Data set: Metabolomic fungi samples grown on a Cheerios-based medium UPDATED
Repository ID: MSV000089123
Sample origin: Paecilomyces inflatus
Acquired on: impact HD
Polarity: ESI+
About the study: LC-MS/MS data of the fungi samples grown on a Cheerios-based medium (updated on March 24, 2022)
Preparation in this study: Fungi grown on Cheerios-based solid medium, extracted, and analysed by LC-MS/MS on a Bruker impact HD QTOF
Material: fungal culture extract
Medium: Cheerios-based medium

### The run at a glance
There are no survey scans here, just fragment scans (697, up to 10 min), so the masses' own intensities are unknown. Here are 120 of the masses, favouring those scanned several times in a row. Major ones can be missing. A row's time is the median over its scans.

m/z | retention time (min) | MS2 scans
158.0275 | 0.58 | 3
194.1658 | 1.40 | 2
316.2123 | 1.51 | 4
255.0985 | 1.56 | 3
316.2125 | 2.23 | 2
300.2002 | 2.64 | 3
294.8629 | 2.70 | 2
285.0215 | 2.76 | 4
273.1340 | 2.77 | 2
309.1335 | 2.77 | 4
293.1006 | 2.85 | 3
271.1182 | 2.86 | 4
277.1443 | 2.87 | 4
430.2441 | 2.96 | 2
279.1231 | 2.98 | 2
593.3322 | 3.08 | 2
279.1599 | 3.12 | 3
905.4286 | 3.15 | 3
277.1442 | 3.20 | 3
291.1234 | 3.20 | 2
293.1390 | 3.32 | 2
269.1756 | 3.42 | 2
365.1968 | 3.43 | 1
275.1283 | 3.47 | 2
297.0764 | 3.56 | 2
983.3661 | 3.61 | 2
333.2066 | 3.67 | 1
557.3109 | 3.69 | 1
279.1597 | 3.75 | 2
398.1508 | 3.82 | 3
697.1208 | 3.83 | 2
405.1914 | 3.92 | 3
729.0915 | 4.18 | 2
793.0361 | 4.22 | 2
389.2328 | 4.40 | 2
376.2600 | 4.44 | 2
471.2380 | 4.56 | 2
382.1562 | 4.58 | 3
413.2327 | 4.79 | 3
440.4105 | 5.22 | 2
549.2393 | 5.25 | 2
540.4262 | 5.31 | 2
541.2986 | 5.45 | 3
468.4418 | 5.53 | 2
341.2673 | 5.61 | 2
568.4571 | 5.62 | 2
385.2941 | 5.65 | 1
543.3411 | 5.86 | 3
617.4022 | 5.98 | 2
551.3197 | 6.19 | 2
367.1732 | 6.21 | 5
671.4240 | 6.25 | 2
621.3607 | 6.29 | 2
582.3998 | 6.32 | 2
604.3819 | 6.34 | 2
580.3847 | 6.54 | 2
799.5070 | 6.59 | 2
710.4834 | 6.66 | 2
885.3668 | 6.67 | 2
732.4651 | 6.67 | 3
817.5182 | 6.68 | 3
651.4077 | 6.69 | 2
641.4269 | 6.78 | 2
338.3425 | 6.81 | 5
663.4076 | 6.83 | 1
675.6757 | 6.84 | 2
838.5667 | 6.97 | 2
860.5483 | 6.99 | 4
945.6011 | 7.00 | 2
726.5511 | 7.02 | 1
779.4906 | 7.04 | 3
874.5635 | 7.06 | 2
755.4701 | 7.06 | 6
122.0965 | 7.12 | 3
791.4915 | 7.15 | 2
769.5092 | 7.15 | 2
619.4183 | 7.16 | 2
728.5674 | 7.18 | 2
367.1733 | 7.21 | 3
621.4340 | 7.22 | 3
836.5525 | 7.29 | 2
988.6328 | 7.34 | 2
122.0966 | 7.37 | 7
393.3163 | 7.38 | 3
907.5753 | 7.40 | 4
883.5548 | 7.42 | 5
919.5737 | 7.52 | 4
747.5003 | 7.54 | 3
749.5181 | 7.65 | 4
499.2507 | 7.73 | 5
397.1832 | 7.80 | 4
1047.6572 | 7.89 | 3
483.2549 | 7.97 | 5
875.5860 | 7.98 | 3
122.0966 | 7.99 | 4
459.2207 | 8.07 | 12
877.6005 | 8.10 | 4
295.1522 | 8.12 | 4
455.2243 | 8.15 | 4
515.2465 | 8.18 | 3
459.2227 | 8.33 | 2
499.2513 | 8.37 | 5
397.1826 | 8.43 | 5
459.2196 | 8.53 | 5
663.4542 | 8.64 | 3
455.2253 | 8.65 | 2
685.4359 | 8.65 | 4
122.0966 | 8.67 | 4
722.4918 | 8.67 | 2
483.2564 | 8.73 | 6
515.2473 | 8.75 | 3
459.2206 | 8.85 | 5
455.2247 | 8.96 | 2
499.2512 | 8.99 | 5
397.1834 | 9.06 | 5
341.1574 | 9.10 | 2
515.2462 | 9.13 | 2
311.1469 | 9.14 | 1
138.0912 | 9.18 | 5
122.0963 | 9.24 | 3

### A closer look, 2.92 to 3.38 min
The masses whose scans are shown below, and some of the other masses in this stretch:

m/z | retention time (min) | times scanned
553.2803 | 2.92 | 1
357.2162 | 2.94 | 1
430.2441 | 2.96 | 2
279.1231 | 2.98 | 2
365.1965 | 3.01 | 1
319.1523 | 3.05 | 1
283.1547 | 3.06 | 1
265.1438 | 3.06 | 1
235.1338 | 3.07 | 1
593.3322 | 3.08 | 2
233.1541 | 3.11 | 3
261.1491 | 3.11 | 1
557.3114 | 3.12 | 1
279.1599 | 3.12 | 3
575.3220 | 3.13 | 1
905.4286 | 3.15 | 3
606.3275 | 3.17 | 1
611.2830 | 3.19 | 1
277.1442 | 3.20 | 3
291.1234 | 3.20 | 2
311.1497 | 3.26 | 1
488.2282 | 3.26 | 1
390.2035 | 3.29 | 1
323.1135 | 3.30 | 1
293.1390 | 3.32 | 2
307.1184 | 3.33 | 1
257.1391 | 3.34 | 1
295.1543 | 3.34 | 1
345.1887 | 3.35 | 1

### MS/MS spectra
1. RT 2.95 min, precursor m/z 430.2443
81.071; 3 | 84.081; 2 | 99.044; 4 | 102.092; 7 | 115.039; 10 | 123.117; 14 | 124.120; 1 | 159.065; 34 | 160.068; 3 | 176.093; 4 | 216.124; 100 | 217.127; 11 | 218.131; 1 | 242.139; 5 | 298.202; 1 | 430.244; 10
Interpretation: Likely COC(=O)CCC(=O)OCCN1C(C)(C)CC(OC(=O)CCC(=O)OC)CC1(C)C (C21H35NO8, [M+H]+). (p = 0.78). Class: Carboxylic acids and derivatives.
Peak formulas, by exact mass: 430.244 C21H36NO8+ precursor | 242.139 C12H20NO4+ (loss of C9H16O4) | 216.124 C10H18NO4+ | 159.065 C7H11O4+ (piece *CCOC(=O)CCC(=O)OC) | 123.117 C9H15+ | 115.039 C5H7O3+ (piece *C(=O)CCC(=O)OC) | 102.092 C5H12NO+ | 99.044 C5H7O2+
Ranked candidates for C21H35NO8 [M+H]+: 0.78 COC(=O)CCC(=O)OCCN1C(C)(C)CC(OC(=O)CCC(=O)OC)CC1(C)C | 0.22 something else

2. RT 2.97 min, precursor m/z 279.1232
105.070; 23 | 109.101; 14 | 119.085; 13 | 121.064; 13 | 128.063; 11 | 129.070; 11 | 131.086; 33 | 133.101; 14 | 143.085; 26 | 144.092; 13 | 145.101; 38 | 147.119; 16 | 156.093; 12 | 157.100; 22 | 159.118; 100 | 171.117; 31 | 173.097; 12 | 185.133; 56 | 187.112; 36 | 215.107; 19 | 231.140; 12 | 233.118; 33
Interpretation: Ion C15H19O5+, likely [M+H]+ of C15H18O5; structure open. (p = 0.93).
Peak formulas, by exact mass: 233.118 C14H17O3+ (loss of CH2O2) | 215.107 C14H15O2+ (loss of CH2O2 + H2O) | 187.112 C13H15O+ (loss of C2H4O4) | 173.097 C12H13O+ (loss of C3H6O4) | 171.117 C13H15+ (loss of C2H4O5) | 159.118 C12H15+ (loss of C3H4O5) | 156.093 C12H12+• | 145.101 C11H13+ (loss of C4H6O5) | 143.085 C11H11+ (loss of C4H8O5) | 133.101 C10H13+ (loss of C5H6O5) | 131.086 C10H11+ (loss of C5H8O5) | 129.070 C10H9+ (loss of C5H10O5) | 128.063 C10H8+• | 121.064 C8H9O+ (loss of C7H10O4) | 119.085 C9H11+ (loss of C6H8O5) | 109.101 C8H13+ (loss of C7H6O5) | 105.070 C8H9+ (loss of C7H10O5)

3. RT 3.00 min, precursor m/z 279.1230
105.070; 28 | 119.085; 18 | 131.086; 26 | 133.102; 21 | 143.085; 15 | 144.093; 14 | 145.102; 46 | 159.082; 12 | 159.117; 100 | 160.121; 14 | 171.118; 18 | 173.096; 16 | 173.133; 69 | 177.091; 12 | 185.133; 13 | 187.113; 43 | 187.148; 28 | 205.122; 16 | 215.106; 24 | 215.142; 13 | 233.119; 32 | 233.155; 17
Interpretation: Ion C15H19O5+, likely [M+H]+ of C15H18O5; structure open. (p = 0.93).
Peak formulas, by exact mass: 205.122 C13H17O2+ (loss of C2H2O3) | 187.113 C13H15O+ (loss of C2H4O4) | 177.091 C11H13O2+ (loss of C4H6O3) | 173.133 C13H17+ (loss of C2H2O5) | 173.096 C12H13O+ (loss of C3H6O4) | 171.118 C13H15+ (loss of C2H4O5) | 159.117 C12H15+ (loss of C3H4O5) | 159.082 C11H11O+ (loss of C4H8O4) | 145.102 C11H13+ (loss of C4H6O5) | 144.093 C11H12+• | 143.085 C11H11+ (loss of C4H8O5) | 133.102 C10H13+ (loss of C5H6O5) | 131.086 C10H11+ (loss of C5H8O5) | 119.085 C9H11+ (loss of C6H8O5) | 105.070 C8H9+ (loss of C7H10O5)

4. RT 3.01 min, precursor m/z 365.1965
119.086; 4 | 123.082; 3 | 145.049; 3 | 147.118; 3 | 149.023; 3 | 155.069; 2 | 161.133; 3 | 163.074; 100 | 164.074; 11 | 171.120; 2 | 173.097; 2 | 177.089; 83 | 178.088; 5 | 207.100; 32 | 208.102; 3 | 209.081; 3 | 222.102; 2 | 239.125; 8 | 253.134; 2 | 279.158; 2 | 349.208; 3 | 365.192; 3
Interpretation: Best ion formula, uncertain: C20H29O6+.

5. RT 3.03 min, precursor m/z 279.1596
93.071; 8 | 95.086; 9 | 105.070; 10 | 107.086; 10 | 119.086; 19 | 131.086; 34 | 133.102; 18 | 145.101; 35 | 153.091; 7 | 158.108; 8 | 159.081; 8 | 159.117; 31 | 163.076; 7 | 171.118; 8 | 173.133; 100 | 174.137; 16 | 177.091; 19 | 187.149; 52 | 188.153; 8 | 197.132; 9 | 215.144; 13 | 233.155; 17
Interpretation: Composition C16H23O4+; not identified further. (p = 1.00).
Peak formulas, by exact mass: 233.155 C15H21O2+ (loss of CH2O2) | 215.144 C15H19O+ (loss of CH2O2 + H2O) | 197.132 C15H17+ | 187.149 C14H19+ (loss of C2H4O4) | 177.091 C11H13O2+ (loss of C5H10O2) | 173.133 C13H17+ (loss of C3H6O4) | 171.118 C13H15+ (loss of C3H8O4) | 163.076 C10H11O2+ (loss of C6H12O2) | 159.117 C12H15+ (loss of C4H8O4) | 159.081 C11H11O+ (loss of C5H12O3) | 153.091 C9H13O2+ (loss of C7H10O2) | 145.101 C11H13+ (loss of C5H10O4) | 133.102 C10H13+ (loss of C6H10O4) | 131.086 C10H11+ (loss of C6H12O4) | 119.086 C9H11+ (loss of C7H12O4) | 107.086 C8H11+ (loss of C8H12O4) | 105.070 C8H9+ (loss of C8H14O4) | 95.086 C7H11+ (loss of C9H12O4) | 93.071 C7H9+ (loss of C9H14O4)

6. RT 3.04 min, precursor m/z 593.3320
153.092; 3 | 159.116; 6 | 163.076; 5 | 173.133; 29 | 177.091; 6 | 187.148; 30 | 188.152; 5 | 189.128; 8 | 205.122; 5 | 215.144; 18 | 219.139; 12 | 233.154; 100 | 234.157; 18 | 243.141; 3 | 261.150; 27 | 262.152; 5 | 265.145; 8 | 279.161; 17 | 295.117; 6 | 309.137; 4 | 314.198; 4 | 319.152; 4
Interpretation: Best ion formula, uncertain: C32H49O10+. (p = 0.88).
Peak formulas, by exact mass: 295.117 C15H19O6+ | 279.161 C16H23O4+ | 265.145 C15H21O4+ | 261.150 C16H21O3+ | 233.154 C15H21O2+ | 215.144 C15H19O+ | 189.128 C13H17O+ | 187.148 C14H19+ | 177.091 C11H13O2+ | 173.133 C13H17+ | 163.076 C10H11O2+

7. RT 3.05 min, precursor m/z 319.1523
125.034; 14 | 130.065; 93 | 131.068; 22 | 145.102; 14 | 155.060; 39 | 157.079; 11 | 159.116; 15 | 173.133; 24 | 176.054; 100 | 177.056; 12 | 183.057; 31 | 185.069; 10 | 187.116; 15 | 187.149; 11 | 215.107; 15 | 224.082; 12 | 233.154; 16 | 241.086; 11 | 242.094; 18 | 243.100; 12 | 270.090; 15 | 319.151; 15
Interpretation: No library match. Formula: undetermined. Small ions: 173.133 C13H17+, 145.102 C11H13+, 130.065 C9H8N+, 125.034 C5H5N2O2+. Possible markers: 130.065 (indole methylene).

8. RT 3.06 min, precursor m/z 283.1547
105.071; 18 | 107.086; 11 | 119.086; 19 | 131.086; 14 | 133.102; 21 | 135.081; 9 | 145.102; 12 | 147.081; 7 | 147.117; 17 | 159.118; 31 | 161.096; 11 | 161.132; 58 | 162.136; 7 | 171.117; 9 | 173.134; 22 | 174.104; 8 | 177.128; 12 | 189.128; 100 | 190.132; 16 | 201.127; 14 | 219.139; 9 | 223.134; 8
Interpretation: Ion C15H23O5+, likely [M+H]+ of C15H22O5; structure open. (p = 0.93).
Peak formulas, by exact mass: 223.134 C13H19O3+ (loss of C2H4O2) | 219.139 C14H19O2+ (loss of CH2O2 + H2O) | 201.127 C14H17O+ | 189.128 C13H17O+ (loss of C2H6O4) | 177.128 C12H17O+ (loss of C3H6O4) | 171.117 C13H15+ | 161.132 C12H17+ (loss of C3H6O5) | 161.096 C11H13O+ (loss of C4H10O4) | 159.118 C12H15+ (loss of C3H8O5) | 147.117 C11H15+ (loss of C4H8O5) | 147.081 C10H11O+ (loss of C5H12O4) | 145.102 C11H13+ (loss of C4H10O5) | 135.081 C9H11O+ (loss of C6H12O4) | 133.102 C10H13+ (loss of C5H10O5) | 131.086 C10H11+ (loss of C5H12O5) | 119.086 C9H11+ (loss of C6H12O5) | 107.086 C8H11+ (loss of C7H12O5)
Ranked candidates for C15H22O5 [M+H]+: 0.07 CC1CCC2(O)C13CC(=O)OCC2(C)C(C)(O)C(=O)C3 | 0.06 11-O-debenzoyltashironin, CC1CCC2(O)C13CC(=O)C1(C)C(O)(OCC21C)C3O | 0.04 artemisinin, CC1CCC2C(C)C(=O)OC3OC4(C)CCC1C32OO4 | 0.83 something else

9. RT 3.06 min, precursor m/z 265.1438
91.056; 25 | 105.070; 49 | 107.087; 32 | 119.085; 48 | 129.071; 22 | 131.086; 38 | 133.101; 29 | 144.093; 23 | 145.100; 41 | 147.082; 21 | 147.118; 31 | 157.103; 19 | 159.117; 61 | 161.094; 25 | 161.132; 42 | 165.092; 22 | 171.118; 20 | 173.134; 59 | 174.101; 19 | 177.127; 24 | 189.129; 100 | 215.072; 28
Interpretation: Composition C15H21O4+; not identified further.

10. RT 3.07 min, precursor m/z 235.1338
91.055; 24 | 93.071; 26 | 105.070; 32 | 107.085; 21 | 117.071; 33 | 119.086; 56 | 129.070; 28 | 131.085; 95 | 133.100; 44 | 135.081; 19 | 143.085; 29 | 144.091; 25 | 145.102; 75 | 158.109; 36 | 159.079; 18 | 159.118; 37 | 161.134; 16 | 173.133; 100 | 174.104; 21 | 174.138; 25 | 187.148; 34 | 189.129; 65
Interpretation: Composition C14H19O3+; not identified further. (p = 0.99).
Peak formulas, by exact mass: 189.129 C13H17O+ (loss of CH2O2) | 174.104 C12H14O+• | 173.133 C13H17+ (loss of CH2O3) | 161.134 C12H17+ (loss of C2H2O3) | 159.118 C12H15+ (loss of C2H4O3) | 158.109 C12H14+• | 145.102 C11H13+ (loss of C3H6O3) | 143.085 C11H11+ (loss of C3H8O3) | 135.081 C9H11O+ (loss of C5H8O2) | 131.085 C10H11+ (loss of C4H8O3) | 129.070 C10H9+ (loss of C4H10O3) | 119.086 C9H11+ (loss of C5H8O3) | 107.085 C8H11+ (loss of C6H8O3) | 105.070 C8H9+ (loss of C6H10O3) | 91.055 C7H7+ (loss of C7H12O3)

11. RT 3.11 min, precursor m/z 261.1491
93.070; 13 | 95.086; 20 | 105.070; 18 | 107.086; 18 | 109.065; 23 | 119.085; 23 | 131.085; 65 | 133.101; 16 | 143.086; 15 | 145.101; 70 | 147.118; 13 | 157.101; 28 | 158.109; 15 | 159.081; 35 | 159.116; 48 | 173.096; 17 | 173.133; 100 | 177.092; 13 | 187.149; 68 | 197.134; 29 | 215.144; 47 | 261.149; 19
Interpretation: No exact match. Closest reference: Quadrone, CC1(C)CC23C4COC(=O)C2CCC1C3CC4=O ([M+H]+ 249.1485), shifted by +12.0000 (+C). Formula C16H20O3, [M+H]+. Treat the relationship as a lead only.
Peak formulas, by exact mass: 261.149 C16H21O3+ precursor | 215.144 C15H19O+ (loss of CH2O2) | 197.134 C15H17+ (loss of CH2O2 + H2O) | 187.149 C14H19+ (loss of C2H2O3) | 173.133 C13H17+ (loss of C3H4O3) | 173.096 C12H13O+ (loss of C4H8O2) | 159.116 C12H15+ (loss of C4H6O3) | 159.081 C11H11O+ (loss of C5H10O2) | 158.109 C12H14+• | 157.101 C12H13+ (loss of C4H8O3) | 147.118 C11H15+ (loss of C5H6O3) | 145.101 C11H13+ (loss of C5H8O3) | 143.086 C11H11+ (loss of C5H10O3) | 133.101 C10H13+ (loss of C6H8O3) | 131.085 C10H11+ (loss of C6H10O3) | 119.085 C9H11+ (loss of C7H10O3) | 107.086 C8H11+ (loss of C8H10O3) | 105.070 C8H9+ (loss of C8H12O3) | 95.086 C7H11+ (loss of C9H10O3) | 93.070 C7H9+ (loss of C9H12O3)

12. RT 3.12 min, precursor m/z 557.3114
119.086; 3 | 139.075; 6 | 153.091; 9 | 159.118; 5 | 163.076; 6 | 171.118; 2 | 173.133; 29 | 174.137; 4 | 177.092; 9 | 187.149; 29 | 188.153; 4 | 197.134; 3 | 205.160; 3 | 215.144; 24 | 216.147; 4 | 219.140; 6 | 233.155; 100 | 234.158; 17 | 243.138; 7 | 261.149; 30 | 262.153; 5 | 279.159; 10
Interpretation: Best ion formula, uncertain: C32H45O8+. (p = 0.80).
Peak formulas, by exact mass: 279.159 C16H23O4+ | 261.149 C16H21O3+ | 243.138 C16H19O2+ | 233.155 C15H21O2+ | 215.144 C15H19O+ | 187.149 C14H19+ | 177.092 C11H13O2+ | 173.133 C13H17+ | 163.076 C10H11O2+ | 159.118 C12H15+ | 153.091 C9H13O2+ | 139.075 C8H11O2+

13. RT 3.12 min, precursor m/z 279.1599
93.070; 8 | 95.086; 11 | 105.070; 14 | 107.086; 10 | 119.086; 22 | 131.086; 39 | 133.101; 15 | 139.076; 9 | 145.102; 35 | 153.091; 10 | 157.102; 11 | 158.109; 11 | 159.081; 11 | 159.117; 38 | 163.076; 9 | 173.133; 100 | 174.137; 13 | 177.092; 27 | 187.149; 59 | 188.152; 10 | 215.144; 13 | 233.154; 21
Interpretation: Ion C16H23O4+, likely [M+H]+ of C16H22O4; structure open. (p = 0.94).
Peak formulas, by exact mass: 233.154 C15H21O2+ (loss of CH2O2) | 215.144 C15H19O+ (loss of CH2O2 + H2O) | 187.149 C14H19+ (loss of C2H4O4) | 177.092 C11H13O2+ (loss of C5H10O2) | 173.133 C13H17+ (loss of C3H6O4) | 163.076 C10H11O2+ (loss of C6H12O2) | 159.117 C12H15+ (loss of C4H8O4) | 159.081 C11H11O+ (loss of C5H12O3) | 158.109 C12H14+• | 157.102 C12H13+ (loss of C4H10O4) | 153.091 C9H13O2+ (loss of C7H10O2) | 145.102 C11H13+ (loss of C5H10O4) | 139.076 C8H11O2+ (loss of C8H12O2) | 133.101 C10H13+ (loss of C6H10O4) | 131.086 C10H11+ (loss of C6H12O4) | 119.086 C9H11+ (loss of C7H12O4) | 107.086 C8H11+ (loss of C8H12O4) | 105.070 C8H9+ (loss of C8H14O4) | 95.086 C7H11+ (loss of C9H12O4) | 93.070 C7H9+ (loss of C9H14O4)

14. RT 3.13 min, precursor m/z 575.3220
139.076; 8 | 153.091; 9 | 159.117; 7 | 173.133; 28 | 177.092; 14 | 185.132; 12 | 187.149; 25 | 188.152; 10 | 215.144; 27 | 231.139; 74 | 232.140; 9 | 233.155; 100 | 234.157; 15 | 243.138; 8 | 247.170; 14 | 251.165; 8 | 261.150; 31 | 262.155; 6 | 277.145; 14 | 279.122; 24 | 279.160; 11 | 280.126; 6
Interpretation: Best ion formula, uncertain: C32H47O9+. This ion alone may not settle the call. (p = 0.79).
Peak formulas, by exact mass: 279.160 C16H23O4+ | 277.145 C16H21O4+ | 261.150 C16H21O3+ | 251.165 C15H23O3+ | 247.170 C16H23O2+ | 243.138 C16H19O2+ | 233.155 C15H21O2+ | 231.139 C15H19O2+ | 215.144 C15H19O+ | 187.149 C14H19+ | 185.132 C14H17+ | 177.092 C11H13O2+ | 173.133 C13H17+ | 159.117 C12H15+ | 153.091 C9H13O2+ | 139.076 C8H11O2+

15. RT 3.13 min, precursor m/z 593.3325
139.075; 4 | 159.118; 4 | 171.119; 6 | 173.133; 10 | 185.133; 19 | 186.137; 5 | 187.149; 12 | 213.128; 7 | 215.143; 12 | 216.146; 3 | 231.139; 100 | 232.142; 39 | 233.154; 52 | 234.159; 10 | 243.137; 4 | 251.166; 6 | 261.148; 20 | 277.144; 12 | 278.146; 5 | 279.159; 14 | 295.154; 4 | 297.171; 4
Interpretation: Best ion formula, uncertain: C32H49O10+. (p = 0.80).
Peak formulas, by exact mass: 297.171 C16H25O5+ | 279.159 C16H23O4+ | 277.144 C16H21O4+ | 261.148 C16H21O3+ | 233.154 C15H21O2+ | 231.139 C15H19O2+ | 215.143 C15H19O+ | 213.128 C15H17O+ | 187.149 C14H19+ | 185.133 C14H17+ | 173.133 C13H17+ | 159.118 C12H15+

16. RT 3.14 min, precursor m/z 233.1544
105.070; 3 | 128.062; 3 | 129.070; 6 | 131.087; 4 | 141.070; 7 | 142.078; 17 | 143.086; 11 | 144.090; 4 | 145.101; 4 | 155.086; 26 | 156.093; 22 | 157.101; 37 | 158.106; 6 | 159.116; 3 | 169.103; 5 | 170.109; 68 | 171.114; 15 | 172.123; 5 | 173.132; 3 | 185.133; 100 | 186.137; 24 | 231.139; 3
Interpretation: Ion C15H21O2+, likely [M+H]+ of C15H20O2; structure open. (p = 0.77).
Peak formulas, by exact mass: 185.133 C14H17+ (loss of CH4O2) | 170.109 C13H14+• | 157.101 C12H13+ (loss of C3H8O2) | 156.093 C12H12+• | 155.086 C12H11+ | 145.101 C11H13+ (loss of C4H8O2) | 143.086 C11H11+ (loss of C4H10O2) | 142.078 C11H10+• | 129.070 C10H9+ (loss of C5H12O2)

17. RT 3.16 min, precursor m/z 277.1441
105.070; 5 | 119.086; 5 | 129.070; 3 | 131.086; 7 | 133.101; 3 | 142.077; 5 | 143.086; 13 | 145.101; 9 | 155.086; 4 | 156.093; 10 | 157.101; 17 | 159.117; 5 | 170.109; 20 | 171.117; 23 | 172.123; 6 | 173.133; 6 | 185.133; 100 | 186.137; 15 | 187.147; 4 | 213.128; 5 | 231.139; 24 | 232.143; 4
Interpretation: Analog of 8,8-dimethyl-1-methylidene-2-oxo-4a,6a,7,9-tetrahydro-4H-pentaleno[1,6a-c]pyran-5-carboxylic acid (C=C1C(=O)OCC2C(C(=O)O)=CC3CC(C)(C)CC132); mass difference +14.0157, +CH2. Ion C16H21O4+, neutral C16H20O4. The link is tentative.
Peak formulas, by exact mass: 231.139 C15H19O2+ (loss of CH2O2) | 213.128 C15H17O+ (loss of CH2O2 + H2O) | 185.133 C14H17+ (loss of C2H4O4) | 173.133 C13H17+ (loss of C3H4O4) | 171.117 C13H15+ (loss of C3H6O4) | 170.109 C13H14+• | 159.117 C12H15+ (loss of C4H6O4) | 157.101 C12H13+ (loss of C4H8O4) | 155.086 C12H11+ (loss of C4H10O4) | 145.101 C11H13+ (loss of C5H8O4) | 143.086 C11H11+ (loss of C5H10O4) | 133.101 C10H13+ (loss of C6H8O4) | 131.086 C10H11+ (loss of C6H10O4) | 129.070 C10H9+ (loss of C6H12O4) | 119.086 C9H11+ (loss of C7H10O4) | 105.070 C8H9+ (loss of C8H12O4)

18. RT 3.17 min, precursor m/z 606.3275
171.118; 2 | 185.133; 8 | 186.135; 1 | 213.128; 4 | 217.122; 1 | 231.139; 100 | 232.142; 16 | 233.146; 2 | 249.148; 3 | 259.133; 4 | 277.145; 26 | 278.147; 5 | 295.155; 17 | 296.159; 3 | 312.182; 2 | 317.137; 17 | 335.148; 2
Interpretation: Best ion formula, uncertain: C32H48NO10+. This ion alone may not settle the call. (p = 0.79).
Peak formulas, by exact mass: 295.155 C16H23O5+ | 277.145 C16H21O4+ | 231.139 C15H19O2+ | 213.128 C15H17O+ | 185.133 C14H17+

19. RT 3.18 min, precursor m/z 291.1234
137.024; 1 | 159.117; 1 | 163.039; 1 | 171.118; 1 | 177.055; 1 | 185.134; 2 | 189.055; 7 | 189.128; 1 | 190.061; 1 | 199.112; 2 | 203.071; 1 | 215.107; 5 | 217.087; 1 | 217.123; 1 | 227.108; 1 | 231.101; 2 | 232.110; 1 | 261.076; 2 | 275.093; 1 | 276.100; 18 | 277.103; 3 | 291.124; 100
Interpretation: Ion C16H19O5+, likely [M+H]+ of C16H18O5; structure open. (p = 0.99).
Peak formulas, by exact mass: 291.124 C16H19O5+ precursor | 276.100 C15H16O5+• | 275.093 C15H15O5+ (loss of CH4) | 261.076 C14H13O5+ (loss of C2H6) | 231.101 C14H15O3+ (loss of C2H4O2) | 217.123 C14H17O2+ (loss of C2H2O3) | 217.087 C13H13O3+ (loss of C3H6O2) | 215.107 C14H15O2+ (loss of C2H4O3) | 203.071 C12H11O3+ (loss of C4H8O2) | 199.112 C14H15O+ (loss of C2H4O4) | 189.128 C13H17O+ (loss of C3H2O4) | 189.055 C11H9O3+ (loss of C5H10O2) | 185.134 C14H17+ (loss of C2H2O5) | 177.055 C10H9O3+ (loss of C6H10O2) | 171.118 C13H15+ (loss of C3H4O5) | 163.039 C9H7O3+ (loss of C7H12O2) | 159.117 C12H15+ (loss of C4H4O5) | 137.024 C7H5O3+ (loss of C9H14O2)

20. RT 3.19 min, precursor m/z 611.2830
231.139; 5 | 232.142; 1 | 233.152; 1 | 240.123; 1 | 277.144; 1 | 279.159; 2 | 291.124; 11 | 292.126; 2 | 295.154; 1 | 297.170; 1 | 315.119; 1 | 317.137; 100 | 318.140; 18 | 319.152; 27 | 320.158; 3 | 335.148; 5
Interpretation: Best ion formula, uncertain: C32H44NaO10+. (p = 0.81).
Peak formulas, by exact mass: 335.148 C16H24NaO6+ | 319.152 C16H24NaO5+ | 317.137 C16H22NaO5+ | 291.124 C16H19O5+ | 231.139 C15H19O2+

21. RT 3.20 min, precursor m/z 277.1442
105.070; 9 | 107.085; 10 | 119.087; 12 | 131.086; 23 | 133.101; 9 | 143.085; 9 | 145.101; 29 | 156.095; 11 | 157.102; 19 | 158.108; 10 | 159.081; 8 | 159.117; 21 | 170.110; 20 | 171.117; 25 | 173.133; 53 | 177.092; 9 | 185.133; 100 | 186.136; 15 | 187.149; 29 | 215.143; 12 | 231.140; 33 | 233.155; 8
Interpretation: Composition C16H21O4+; not identified further. (p = 1.00).
Peak formulas, by exact mass: 233.155 C15H21O2+ (loss of CO2) | 215.143 C15H19O+ (loss of CH2O3) | 187.149 C14H19+ (loss of C2H2O4) | 185.133 C14H17+ (loss of C2H4O4) | 177.092 C11H13O2+ (loss of C5H8O2) | 173.133 C13H17+ (loss of C3H4O4) | 171.117 C13H15+ (loss of C3H6O4) | 170.110 C13H14+• | 159.117 C12H15+ (loss of C4H6O4) | 159.081 C11H11O+ (loss of C5H10O3) | 157.102 C12H13+ (loss of C4H8O4) | 156.095 C12H12+• | 145.101 C11H13+ (loss of C5H8O4) | 143.085 C11H11+ (loss of C5H10O4) | 133.101 C10H13+ (loss of C6H8O4) | 131.086 C10H11+ (loss of C6H10O4) | 119.087 C9H11+ (loss of C7H10O4) | 105.070 C8H9+ (loss of C8H12O4)

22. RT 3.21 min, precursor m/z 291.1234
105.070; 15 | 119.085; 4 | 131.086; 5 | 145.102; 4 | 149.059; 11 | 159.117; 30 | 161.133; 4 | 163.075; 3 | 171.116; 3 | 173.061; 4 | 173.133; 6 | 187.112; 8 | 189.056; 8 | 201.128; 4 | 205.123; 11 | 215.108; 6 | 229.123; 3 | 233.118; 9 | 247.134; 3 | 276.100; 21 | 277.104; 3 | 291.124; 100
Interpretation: Ion C16H19O5+, likely [M+H]+ of C16H18O5; structure open. (p = 0.99).
Peak formulas, by exact mass: 291.124 C16H19O5+ precursor | 276.100 C15H16O5+• | 247.134 C15H19O3+ (loss of CO2) | 233.118 C14H17O3+ (loss of C2H2O2) | 229.123 C15H17O2+ (loss of CH2O3) | 205.123 C13H17O2+ (loss of C3H2O3) | 201.128 C14H17O+ (loss of C2H2O4) | 189.056 C11H9O3+ (loss of C5H10O2) | 187.112 C13H15O+ (loss of C3H4O4) | 173.133 C13H17+ (loss of C3H2O5) | 173.061 C11H9O2+ (loss of C5H10O3) | 171.116 C13H15+ (loss of C3H4O5) | 163.075 C10H11O2+ (loss of C6H8O3) | 161.133 C12H17+ (loss of C4H2O5) | 159.117 C12H15+ (loss of C4H4O5) | 149.059 C9H9O2+ (loss of C7H10O3) | 145.102 C11H13+ (loss of C5H6O5) | 131.086 C10H11+ (loss of C6H8O5) | 119.085 C9H11+ (loss of C7H8O5) | 105.070 C8H9+ (loss of C8H10O5)

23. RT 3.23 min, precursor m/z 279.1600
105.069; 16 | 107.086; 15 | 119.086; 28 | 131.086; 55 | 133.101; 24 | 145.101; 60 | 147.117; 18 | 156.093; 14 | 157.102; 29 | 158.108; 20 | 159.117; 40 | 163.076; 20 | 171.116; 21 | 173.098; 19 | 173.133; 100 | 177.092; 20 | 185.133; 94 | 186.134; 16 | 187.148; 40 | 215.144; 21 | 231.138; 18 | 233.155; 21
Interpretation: Ion C16H23O4+, likely [M+H]+ of C16H22O4; structure open. (p = 0.91).
Peak formulas, by exact mass: 233.155 C15H21O2+ (loss of CH2O2) | 231.138 C15H19O2+ (loss of CH4O2) | 215.144 C15H19O+ (loss of CH2O2 + H2O) | 187.148 C14H19+ (loss of C2H4O4) | 185.133 C14H17+ (loss of C2H6O4) | 177.092 C11H13O2+ (loss of C5H10O2) | 173.133 C13H17+ (loss of C3H6O4) | 163.076 C10H11O2+ (loss of C6H12O2) | 159.117 C12H15+ (loss of C4H8O4) | 157.102 C12H13+ (loss of C4H10O4) | 156.093 C12H12+• | 147.117 C11H15+ (loss of C5H8O4) | 145.101 C11H13+ (loss of C5H10O4) | 133.101 C10H13+ (loss of C6H10O4) | 131.086 C10H11+ (loss of C6H12O4) | 119.086 C9H11+ (loss of C7H12O4) | 107.086 C8H11+ (loss of C8H12O4) | 105.069 C8H9+ (loss of C8H14O4)

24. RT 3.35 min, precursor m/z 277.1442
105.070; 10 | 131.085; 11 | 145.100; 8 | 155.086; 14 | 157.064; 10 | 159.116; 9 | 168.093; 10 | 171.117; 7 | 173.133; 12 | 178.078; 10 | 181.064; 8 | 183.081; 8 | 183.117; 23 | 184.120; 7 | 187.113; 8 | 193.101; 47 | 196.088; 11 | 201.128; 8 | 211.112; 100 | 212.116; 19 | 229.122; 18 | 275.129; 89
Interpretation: Best ion formula, uncertain: C16H21O4+. (p = 0.89).
Peak formulas, by exact mass: 229.122 C15H17O2+ (loss of CH4O2) | 211.112 C15H15O+ | 201.128 C14H17O+ (loss of C2H4O3) | 196.088 C14H12O+• | 193.101 C15H13+ | 187.113 C13H15O+ (loss of C3H6O3) | 183.117 C14H15+ (loss of C2H6O4) | 183.081 C13H11O+ | 181.064 C13H9O+ | 178.078 C14H10+• | 173.133 C13H17+ (loss of C3H4O4) | 171.117 C13H15+ (loss of C3H6O4) | 168.093 C13H12+• | 157.064 C11H9O+ (loss of C5H12O3) | 155.086 C12H11+ (loss of C4H10O4) | 131.085 C10H11+ (loss of C6H10O4) | 105.070 C8H9+ (loss of C8H12O4)

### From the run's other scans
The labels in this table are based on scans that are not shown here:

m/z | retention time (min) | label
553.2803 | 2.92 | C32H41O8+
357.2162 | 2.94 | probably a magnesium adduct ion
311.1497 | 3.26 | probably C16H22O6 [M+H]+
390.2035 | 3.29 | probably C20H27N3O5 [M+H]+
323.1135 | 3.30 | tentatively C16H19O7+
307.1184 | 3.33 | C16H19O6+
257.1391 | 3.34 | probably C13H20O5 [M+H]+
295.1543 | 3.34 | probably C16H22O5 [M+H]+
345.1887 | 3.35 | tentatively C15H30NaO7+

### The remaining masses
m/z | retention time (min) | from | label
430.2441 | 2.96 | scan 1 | likely COC(=O)CCC(=O)OCCN1C(C)(C)CC(OC(=O)CCC(=O)OC)CC1(C)C, C21H35NO8 [M+H]+, usually a lab contaminant
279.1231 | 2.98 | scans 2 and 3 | probably C15H18O5 [M+H]+
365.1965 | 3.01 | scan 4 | tentatively C20H29O6+
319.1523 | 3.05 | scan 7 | no label
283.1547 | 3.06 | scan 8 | probably C15H22O5 [M+H]+
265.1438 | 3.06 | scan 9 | probably C15H21O4+
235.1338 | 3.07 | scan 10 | C14H19O3+
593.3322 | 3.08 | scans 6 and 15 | tentatively C32H49O10+
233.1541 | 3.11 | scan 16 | probably C15H20O2 [M+H]+
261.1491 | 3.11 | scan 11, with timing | probably [M+H-H2O]+ of the molecule that gives 279.1599 (C16H22O4)
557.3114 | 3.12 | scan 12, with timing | probably [2M+H]+ of the molecule that gives 279.1599 (C16H22O4)
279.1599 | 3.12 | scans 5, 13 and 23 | probably C16H22O4 [M+H]+
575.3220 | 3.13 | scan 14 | tentatively C32H47O9+
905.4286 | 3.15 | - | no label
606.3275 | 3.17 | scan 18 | tentatively C32H48NO10+
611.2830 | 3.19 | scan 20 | tentatively C32H44NaO10+
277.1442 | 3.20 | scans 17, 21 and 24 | C16H21O4+
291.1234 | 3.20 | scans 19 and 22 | probably C16H18O5 [M+H]+
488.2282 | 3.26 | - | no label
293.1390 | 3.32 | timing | probably [M+H-H2O]+ of the molecule that gives 311.1497 (C16H22O6)

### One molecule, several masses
- At 3.12 min, 3 masses probably come from one molecule, C16H22O4: 279.1599 [M+H]+, 261.1491 [M+H-H2O]+ and 557.3114 [2M+H]+.
- At 3.26 min, 2 masses probably come from one molecule, C16H22O6: 311.1497 [M+H]+ and 293.1390 [M+H-H2O]+.